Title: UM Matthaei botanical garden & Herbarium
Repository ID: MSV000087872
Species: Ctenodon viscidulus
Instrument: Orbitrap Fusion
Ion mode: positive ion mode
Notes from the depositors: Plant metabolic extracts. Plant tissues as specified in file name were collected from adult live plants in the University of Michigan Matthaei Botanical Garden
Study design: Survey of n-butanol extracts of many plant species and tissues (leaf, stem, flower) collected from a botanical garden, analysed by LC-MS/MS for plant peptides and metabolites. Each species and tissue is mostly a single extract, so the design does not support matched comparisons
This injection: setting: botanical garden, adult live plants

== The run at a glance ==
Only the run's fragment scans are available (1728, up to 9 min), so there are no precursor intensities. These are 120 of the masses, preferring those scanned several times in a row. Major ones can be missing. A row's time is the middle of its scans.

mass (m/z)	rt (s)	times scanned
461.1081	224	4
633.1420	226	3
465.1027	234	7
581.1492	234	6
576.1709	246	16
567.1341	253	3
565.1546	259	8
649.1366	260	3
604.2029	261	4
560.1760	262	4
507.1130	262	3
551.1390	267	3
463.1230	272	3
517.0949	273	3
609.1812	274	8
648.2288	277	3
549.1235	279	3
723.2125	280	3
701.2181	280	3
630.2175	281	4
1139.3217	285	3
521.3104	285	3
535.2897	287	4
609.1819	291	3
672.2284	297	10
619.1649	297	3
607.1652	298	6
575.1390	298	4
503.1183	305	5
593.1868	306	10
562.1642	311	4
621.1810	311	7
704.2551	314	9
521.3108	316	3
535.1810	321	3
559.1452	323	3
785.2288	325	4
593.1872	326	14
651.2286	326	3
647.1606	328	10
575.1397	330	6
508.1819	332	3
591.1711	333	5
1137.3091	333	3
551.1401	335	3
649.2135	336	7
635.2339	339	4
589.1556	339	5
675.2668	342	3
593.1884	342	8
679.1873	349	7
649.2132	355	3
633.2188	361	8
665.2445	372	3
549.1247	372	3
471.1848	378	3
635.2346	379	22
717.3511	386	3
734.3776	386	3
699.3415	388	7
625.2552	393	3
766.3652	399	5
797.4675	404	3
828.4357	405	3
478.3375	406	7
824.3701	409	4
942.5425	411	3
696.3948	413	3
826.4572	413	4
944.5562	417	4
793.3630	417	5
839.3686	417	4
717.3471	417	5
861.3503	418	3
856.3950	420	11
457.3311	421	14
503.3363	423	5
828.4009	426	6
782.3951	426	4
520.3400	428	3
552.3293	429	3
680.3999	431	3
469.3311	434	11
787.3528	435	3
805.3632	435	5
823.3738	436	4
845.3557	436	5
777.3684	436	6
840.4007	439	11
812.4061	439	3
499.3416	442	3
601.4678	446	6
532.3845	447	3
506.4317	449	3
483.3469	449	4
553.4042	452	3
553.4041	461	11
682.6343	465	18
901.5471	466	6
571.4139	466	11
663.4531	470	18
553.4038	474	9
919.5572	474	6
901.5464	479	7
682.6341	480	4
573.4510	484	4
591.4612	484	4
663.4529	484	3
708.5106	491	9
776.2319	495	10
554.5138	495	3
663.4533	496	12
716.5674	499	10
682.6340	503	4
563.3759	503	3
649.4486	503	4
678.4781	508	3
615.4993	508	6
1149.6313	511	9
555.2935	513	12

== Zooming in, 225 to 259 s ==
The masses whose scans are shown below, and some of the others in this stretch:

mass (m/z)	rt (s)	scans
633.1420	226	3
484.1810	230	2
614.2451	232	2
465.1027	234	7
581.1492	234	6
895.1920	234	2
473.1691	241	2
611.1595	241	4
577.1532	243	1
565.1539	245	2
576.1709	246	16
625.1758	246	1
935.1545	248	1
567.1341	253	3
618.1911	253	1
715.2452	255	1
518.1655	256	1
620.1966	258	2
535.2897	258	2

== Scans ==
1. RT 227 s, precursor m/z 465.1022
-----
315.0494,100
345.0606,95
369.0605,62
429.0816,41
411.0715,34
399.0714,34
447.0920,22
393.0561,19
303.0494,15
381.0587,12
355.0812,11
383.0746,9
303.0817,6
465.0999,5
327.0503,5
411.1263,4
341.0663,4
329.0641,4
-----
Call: The ion is C21H21O12+.

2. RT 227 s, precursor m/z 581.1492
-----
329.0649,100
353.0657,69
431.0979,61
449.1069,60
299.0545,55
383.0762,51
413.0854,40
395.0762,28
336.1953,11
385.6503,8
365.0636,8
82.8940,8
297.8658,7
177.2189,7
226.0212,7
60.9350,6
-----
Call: The ion is C26H29O15+. Likely class: Flavonoids.

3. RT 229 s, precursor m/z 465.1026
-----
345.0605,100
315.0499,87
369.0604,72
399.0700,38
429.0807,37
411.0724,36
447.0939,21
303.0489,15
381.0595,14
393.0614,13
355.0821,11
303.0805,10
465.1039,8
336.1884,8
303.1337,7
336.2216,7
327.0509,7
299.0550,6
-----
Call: Fragments: 345.0605 C17H13O8+, 315.0499 C16H11O7+. The ion is C21H21O12+.

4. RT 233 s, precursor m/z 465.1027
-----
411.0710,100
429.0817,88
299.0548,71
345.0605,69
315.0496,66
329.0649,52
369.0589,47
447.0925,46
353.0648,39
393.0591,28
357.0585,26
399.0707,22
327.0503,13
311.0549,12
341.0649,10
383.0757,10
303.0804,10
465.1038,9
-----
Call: The ion is C21H21O12+.

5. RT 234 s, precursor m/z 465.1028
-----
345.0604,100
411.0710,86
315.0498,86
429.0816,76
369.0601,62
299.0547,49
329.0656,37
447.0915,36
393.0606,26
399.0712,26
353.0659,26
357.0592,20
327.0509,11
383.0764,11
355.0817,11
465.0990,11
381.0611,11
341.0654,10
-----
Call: Assigned product ions: 429.0816 C21H17O10+, 411.0710 C21H15O9+, 345.0604 C17H13O8+, 315.0498 C16H11O7+. The ion is C21H21O12+.

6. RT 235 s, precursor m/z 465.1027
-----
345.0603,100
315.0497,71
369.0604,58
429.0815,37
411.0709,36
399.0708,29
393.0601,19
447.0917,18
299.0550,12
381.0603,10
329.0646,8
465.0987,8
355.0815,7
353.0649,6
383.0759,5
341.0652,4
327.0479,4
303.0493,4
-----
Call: Assigned product ions: 429.0815 C21H17O10+, 411.0709 C21H15O9+, 399.0708 C20H15O9+, 369.0604 C19H13O8+, 345.0603 C17H13O8+, 315.0497 C16H11O7+. The ion is C21H21O12+.

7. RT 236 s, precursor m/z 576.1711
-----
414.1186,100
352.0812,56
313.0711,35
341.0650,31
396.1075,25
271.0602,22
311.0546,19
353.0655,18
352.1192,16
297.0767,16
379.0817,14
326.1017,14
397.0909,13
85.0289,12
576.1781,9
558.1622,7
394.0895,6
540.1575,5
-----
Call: Fragment formulas: 414.1186 C21H20NO8+, 352.0812 C19H14NO6+. Best ion formula, uncertain: C27H30NO13+.

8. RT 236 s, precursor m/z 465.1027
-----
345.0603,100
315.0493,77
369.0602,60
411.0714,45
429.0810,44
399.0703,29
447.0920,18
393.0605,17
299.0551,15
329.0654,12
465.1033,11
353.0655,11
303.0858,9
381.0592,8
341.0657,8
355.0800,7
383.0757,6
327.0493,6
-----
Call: The ion is C21H21O12+.

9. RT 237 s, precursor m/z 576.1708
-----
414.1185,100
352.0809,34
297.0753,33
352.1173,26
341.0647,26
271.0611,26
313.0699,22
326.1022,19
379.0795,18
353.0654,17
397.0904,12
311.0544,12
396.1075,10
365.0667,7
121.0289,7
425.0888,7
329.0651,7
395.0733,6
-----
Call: Mass differences fit C6H10O5 to 414.1185, C6H12O6 to 396.1075. Likely formula C27H29NO13 ([M+H]+, ion C27H30NO13+).

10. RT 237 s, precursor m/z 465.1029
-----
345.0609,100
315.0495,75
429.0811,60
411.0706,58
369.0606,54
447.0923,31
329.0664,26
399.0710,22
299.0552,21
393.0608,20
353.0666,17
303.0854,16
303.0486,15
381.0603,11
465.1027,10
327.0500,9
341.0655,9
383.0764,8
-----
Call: Peaks explained: 345.0609 C17H13O8+, 315.0495 C16H11O7+. The ion is C21H21O12+.

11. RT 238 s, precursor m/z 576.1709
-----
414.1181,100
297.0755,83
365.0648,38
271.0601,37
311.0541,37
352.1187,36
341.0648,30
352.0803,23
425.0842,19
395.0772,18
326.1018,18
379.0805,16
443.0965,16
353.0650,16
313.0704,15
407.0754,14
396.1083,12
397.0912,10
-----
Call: Mass differences fit C6H10O5 to 414.1181, C6H12O6 to 396.1083. Assigned ions: 414.1181 C21H20NO8+, 297.0755 C17H13O5+. Likely formula C27H29NO13 ([M+H]+, ion C27H30NO13+).

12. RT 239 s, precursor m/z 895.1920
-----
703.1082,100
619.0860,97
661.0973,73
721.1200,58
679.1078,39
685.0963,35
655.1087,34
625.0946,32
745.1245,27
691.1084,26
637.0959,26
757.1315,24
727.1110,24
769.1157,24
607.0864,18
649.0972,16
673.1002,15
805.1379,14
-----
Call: Likely formula C42H38O22 ([M+H]+, ion C42H39O22+).

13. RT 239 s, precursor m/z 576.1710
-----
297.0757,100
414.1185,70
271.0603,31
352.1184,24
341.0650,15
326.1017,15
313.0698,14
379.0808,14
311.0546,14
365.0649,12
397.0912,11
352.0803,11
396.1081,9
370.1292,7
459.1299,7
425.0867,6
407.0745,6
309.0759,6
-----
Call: Mass differences fit C6H10O5 to 414.1185. Likely formula C27H29NO13 ([M+H]+, ion C27H30NO13+).

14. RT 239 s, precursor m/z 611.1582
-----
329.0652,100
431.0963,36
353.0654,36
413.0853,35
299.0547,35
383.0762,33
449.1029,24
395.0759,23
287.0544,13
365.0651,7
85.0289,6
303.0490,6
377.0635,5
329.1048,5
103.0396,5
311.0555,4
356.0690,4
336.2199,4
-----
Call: The ion is C27H31O16+.

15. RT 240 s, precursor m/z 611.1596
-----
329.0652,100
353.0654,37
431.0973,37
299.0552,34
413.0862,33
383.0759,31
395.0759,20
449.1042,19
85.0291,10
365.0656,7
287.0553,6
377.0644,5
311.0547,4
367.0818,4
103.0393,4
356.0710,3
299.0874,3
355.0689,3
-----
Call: Assigned product ions: 431.0973 C21H19O10+, 353.0654 C19H13O7+, 329.0652 C17H13O7+, 299.0552 C16H11O6+. The ion is C27H31O16+.

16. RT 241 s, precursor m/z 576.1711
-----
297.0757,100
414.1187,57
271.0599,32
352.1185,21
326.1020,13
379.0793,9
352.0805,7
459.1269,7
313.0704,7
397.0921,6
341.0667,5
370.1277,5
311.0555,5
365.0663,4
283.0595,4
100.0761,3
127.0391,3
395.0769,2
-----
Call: Mass differences fit C6H10O5 to 414.1187. Likely formula C27H29NO13 ([M+H]+, ion C27H30NO13+).

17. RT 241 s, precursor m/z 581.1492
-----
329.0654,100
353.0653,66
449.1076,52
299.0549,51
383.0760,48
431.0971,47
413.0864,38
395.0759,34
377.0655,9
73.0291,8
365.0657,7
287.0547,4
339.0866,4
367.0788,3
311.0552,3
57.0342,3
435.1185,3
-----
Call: The ion is C26H29O15+. Likely class: Flavonoids.

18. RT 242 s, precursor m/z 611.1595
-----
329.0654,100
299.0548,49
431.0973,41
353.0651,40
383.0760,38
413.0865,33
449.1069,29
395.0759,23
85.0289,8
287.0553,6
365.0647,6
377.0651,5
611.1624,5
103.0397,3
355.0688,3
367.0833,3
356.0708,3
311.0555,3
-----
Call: Peaks explained: 431.0973 C21H19O10+, 413.0865 C21H17O9+, 383.0760 C20H15O8+, 353.0651 C19H13O7+, 329.0654 C17H13O7+, 299.0548 C16H11O6+. The ion is C27H31O16+.

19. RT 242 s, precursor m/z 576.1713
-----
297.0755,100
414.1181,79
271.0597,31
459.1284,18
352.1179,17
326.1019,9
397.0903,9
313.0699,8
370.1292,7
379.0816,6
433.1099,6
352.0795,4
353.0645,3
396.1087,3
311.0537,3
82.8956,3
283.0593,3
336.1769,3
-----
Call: Likely formula C27H29NO13 ([M+H]+, ion C27H30NO13+).

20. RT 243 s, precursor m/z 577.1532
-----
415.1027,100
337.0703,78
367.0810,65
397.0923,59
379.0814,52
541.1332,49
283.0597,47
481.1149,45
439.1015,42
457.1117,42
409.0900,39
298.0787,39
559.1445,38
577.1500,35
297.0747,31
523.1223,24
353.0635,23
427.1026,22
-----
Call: Mass differences fit H2O to 559.1445, 2 H2O to 541.1332, C6H10O5 to 415.1027, C6H12O6 to 397.0923. Best ion formula, uncertain: C27H29O14+.
Ranked candidates for C27H30O15 [M+H-H2O]+:
Saponarin, O=c1cc(-c2ccc(O)cc2)oc2cc(OC3OC(CO)C(O)C(O)C3O)c(C3OC(CO)C(O)C(O)C3O)c(O)c12: 0.26
Vicenin 2, O=c1cc(-c2ccc(O)cc2)oc2c(C3OC(CO)C(O)C(O)C3O)c(O)c(C3OC(CO)C(O)C(O)C3O)c(O)c12: 0.03
other: 0.71

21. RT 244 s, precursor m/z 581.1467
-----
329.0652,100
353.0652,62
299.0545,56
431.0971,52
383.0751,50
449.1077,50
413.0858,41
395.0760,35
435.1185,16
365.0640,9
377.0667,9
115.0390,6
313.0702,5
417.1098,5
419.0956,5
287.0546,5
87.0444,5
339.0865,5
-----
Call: The ion is C26H29O15+. Likely class: Flavonoids.

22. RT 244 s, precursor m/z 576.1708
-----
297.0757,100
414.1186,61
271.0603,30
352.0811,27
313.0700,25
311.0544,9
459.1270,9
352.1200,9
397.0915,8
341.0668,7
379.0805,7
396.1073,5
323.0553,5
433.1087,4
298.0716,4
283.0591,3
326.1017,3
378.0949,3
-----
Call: Mass differences fit C6H10O5 to 414.1186. Assigned ions: 414.1186 C21H20NO8+, 352.0811 C19H14NO6+, 313.0700 C17H13O6+, 311.0544 C17H11O6+, 297.0757 C17H13O5+, 271.0603 C15H11O5+. Likely formula C27H29NO13 ([M+H]+, ion C27H30NO13+).

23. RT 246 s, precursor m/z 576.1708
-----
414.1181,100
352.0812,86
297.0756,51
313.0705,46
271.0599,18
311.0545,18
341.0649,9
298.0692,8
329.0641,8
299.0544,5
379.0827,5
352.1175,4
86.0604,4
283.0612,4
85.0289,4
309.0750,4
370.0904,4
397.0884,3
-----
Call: Mass differences fit C6H10O5 to 414.1181. Likely formula C27H29NO13 ([M+H]+, ion C27H30NO13+).

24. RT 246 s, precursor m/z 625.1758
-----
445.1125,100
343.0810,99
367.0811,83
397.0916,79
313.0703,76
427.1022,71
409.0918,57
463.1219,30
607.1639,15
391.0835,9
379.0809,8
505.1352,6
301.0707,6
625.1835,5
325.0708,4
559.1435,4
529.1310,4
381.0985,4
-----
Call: The ion is C28H33O16+.

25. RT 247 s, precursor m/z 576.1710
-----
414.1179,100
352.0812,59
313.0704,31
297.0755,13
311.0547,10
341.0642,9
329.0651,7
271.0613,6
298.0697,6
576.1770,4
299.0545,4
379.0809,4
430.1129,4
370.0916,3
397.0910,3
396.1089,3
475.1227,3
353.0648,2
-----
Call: Mass differences fit C6H10O5 to 414.1179. Peaks explained: 414.1179 C21H20NO8+, 352.0812 C19H14NO6+, 313.0704 C17H13O6+. Likely formula C27H29NO13 ([M+H]+, ion C27H30NO13+).

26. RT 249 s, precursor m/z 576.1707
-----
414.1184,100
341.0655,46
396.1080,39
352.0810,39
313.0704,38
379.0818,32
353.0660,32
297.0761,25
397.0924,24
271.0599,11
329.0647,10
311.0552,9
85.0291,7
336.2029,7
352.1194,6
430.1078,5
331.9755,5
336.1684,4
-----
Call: Mass differences fit C6H10O5 to 414.1184, C6H12O6 to 396.1080. Likely formula C27H29NO13 ([M+H]+, ion C27H30NO13+).

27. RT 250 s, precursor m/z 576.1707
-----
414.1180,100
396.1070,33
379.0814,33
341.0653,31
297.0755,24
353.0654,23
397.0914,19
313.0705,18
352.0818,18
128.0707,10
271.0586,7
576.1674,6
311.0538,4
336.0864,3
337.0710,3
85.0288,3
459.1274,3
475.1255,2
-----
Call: Mass differences fit C6H10O5 to 414.1180, C6H12O6 to 396.1070. Likely formula C27H29NO13 ([M+H]+, ion C27H30NO13+).

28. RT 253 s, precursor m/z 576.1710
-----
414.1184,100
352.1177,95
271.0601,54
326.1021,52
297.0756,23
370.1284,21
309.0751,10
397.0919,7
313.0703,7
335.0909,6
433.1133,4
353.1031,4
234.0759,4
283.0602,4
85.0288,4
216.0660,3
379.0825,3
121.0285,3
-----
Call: Mass differences fit C6H10O5 to 414.1184. Fragments: 414.1184 C21H20NO8+, 352.1177 C20H18NO5+, 326.1021 C18H16NO5+, 271.0601 C15H11O5+. Likely formula C27H29NO13 ([M+H]+, ion C27H30NO13+).

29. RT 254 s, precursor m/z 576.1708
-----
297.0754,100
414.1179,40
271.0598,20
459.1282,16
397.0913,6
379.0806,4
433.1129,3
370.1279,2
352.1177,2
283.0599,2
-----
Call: Mass differences fit C6H10O5 to 414.1179. Likely formula C27H29NO13 ([M+H]+, ion C27H30NO13+).

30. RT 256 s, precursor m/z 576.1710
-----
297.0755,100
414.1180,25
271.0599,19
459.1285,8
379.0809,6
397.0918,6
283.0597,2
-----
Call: Mass differences fit C6H10O5 to 414.1180. Likely formula C27H29NO13 ([M+H]+, ion C27H30NO13+).

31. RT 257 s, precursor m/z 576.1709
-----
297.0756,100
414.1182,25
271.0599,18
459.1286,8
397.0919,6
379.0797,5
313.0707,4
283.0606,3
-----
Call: Mass differences fit C6H10O5 to 414.1182. Fragments: 459.1286 C23H23O10+, 414.1182 C21H20NO8+, 397.0919 C21H17O8+, 379.0797 C21H15O7+, 297.0756 C17H13O5+, 271.0599 C15H11O5+. Likely formula C27H29NO13 ([M+H]+, ion C27H30NO13+).

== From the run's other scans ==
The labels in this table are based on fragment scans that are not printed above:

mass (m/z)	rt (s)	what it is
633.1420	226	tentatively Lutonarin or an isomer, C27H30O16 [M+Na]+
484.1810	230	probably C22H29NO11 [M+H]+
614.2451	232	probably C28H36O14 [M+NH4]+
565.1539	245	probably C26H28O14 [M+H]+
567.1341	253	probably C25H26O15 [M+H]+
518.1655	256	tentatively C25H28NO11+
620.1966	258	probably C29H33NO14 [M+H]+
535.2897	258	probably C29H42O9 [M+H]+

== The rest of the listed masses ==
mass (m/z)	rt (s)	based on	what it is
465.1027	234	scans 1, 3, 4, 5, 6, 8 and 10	C21H21O12+
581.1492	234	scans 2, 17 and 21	C26H29O15+
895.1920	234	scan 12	probably C42H38O22 [M+H]+
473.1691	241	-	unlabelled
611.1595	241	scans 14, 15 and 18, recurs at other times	C27H31O16+ (perhaps background, or a peak's tail)
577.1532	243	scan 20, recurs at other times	tentatively C27H29O14+ (perhaps background, or a peak's tail)
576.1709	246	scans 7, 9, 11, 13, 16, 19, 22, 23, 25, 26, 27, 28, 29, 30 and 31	probably C27H29NO13 [M+H]+
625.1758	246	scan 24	C28H33O16+
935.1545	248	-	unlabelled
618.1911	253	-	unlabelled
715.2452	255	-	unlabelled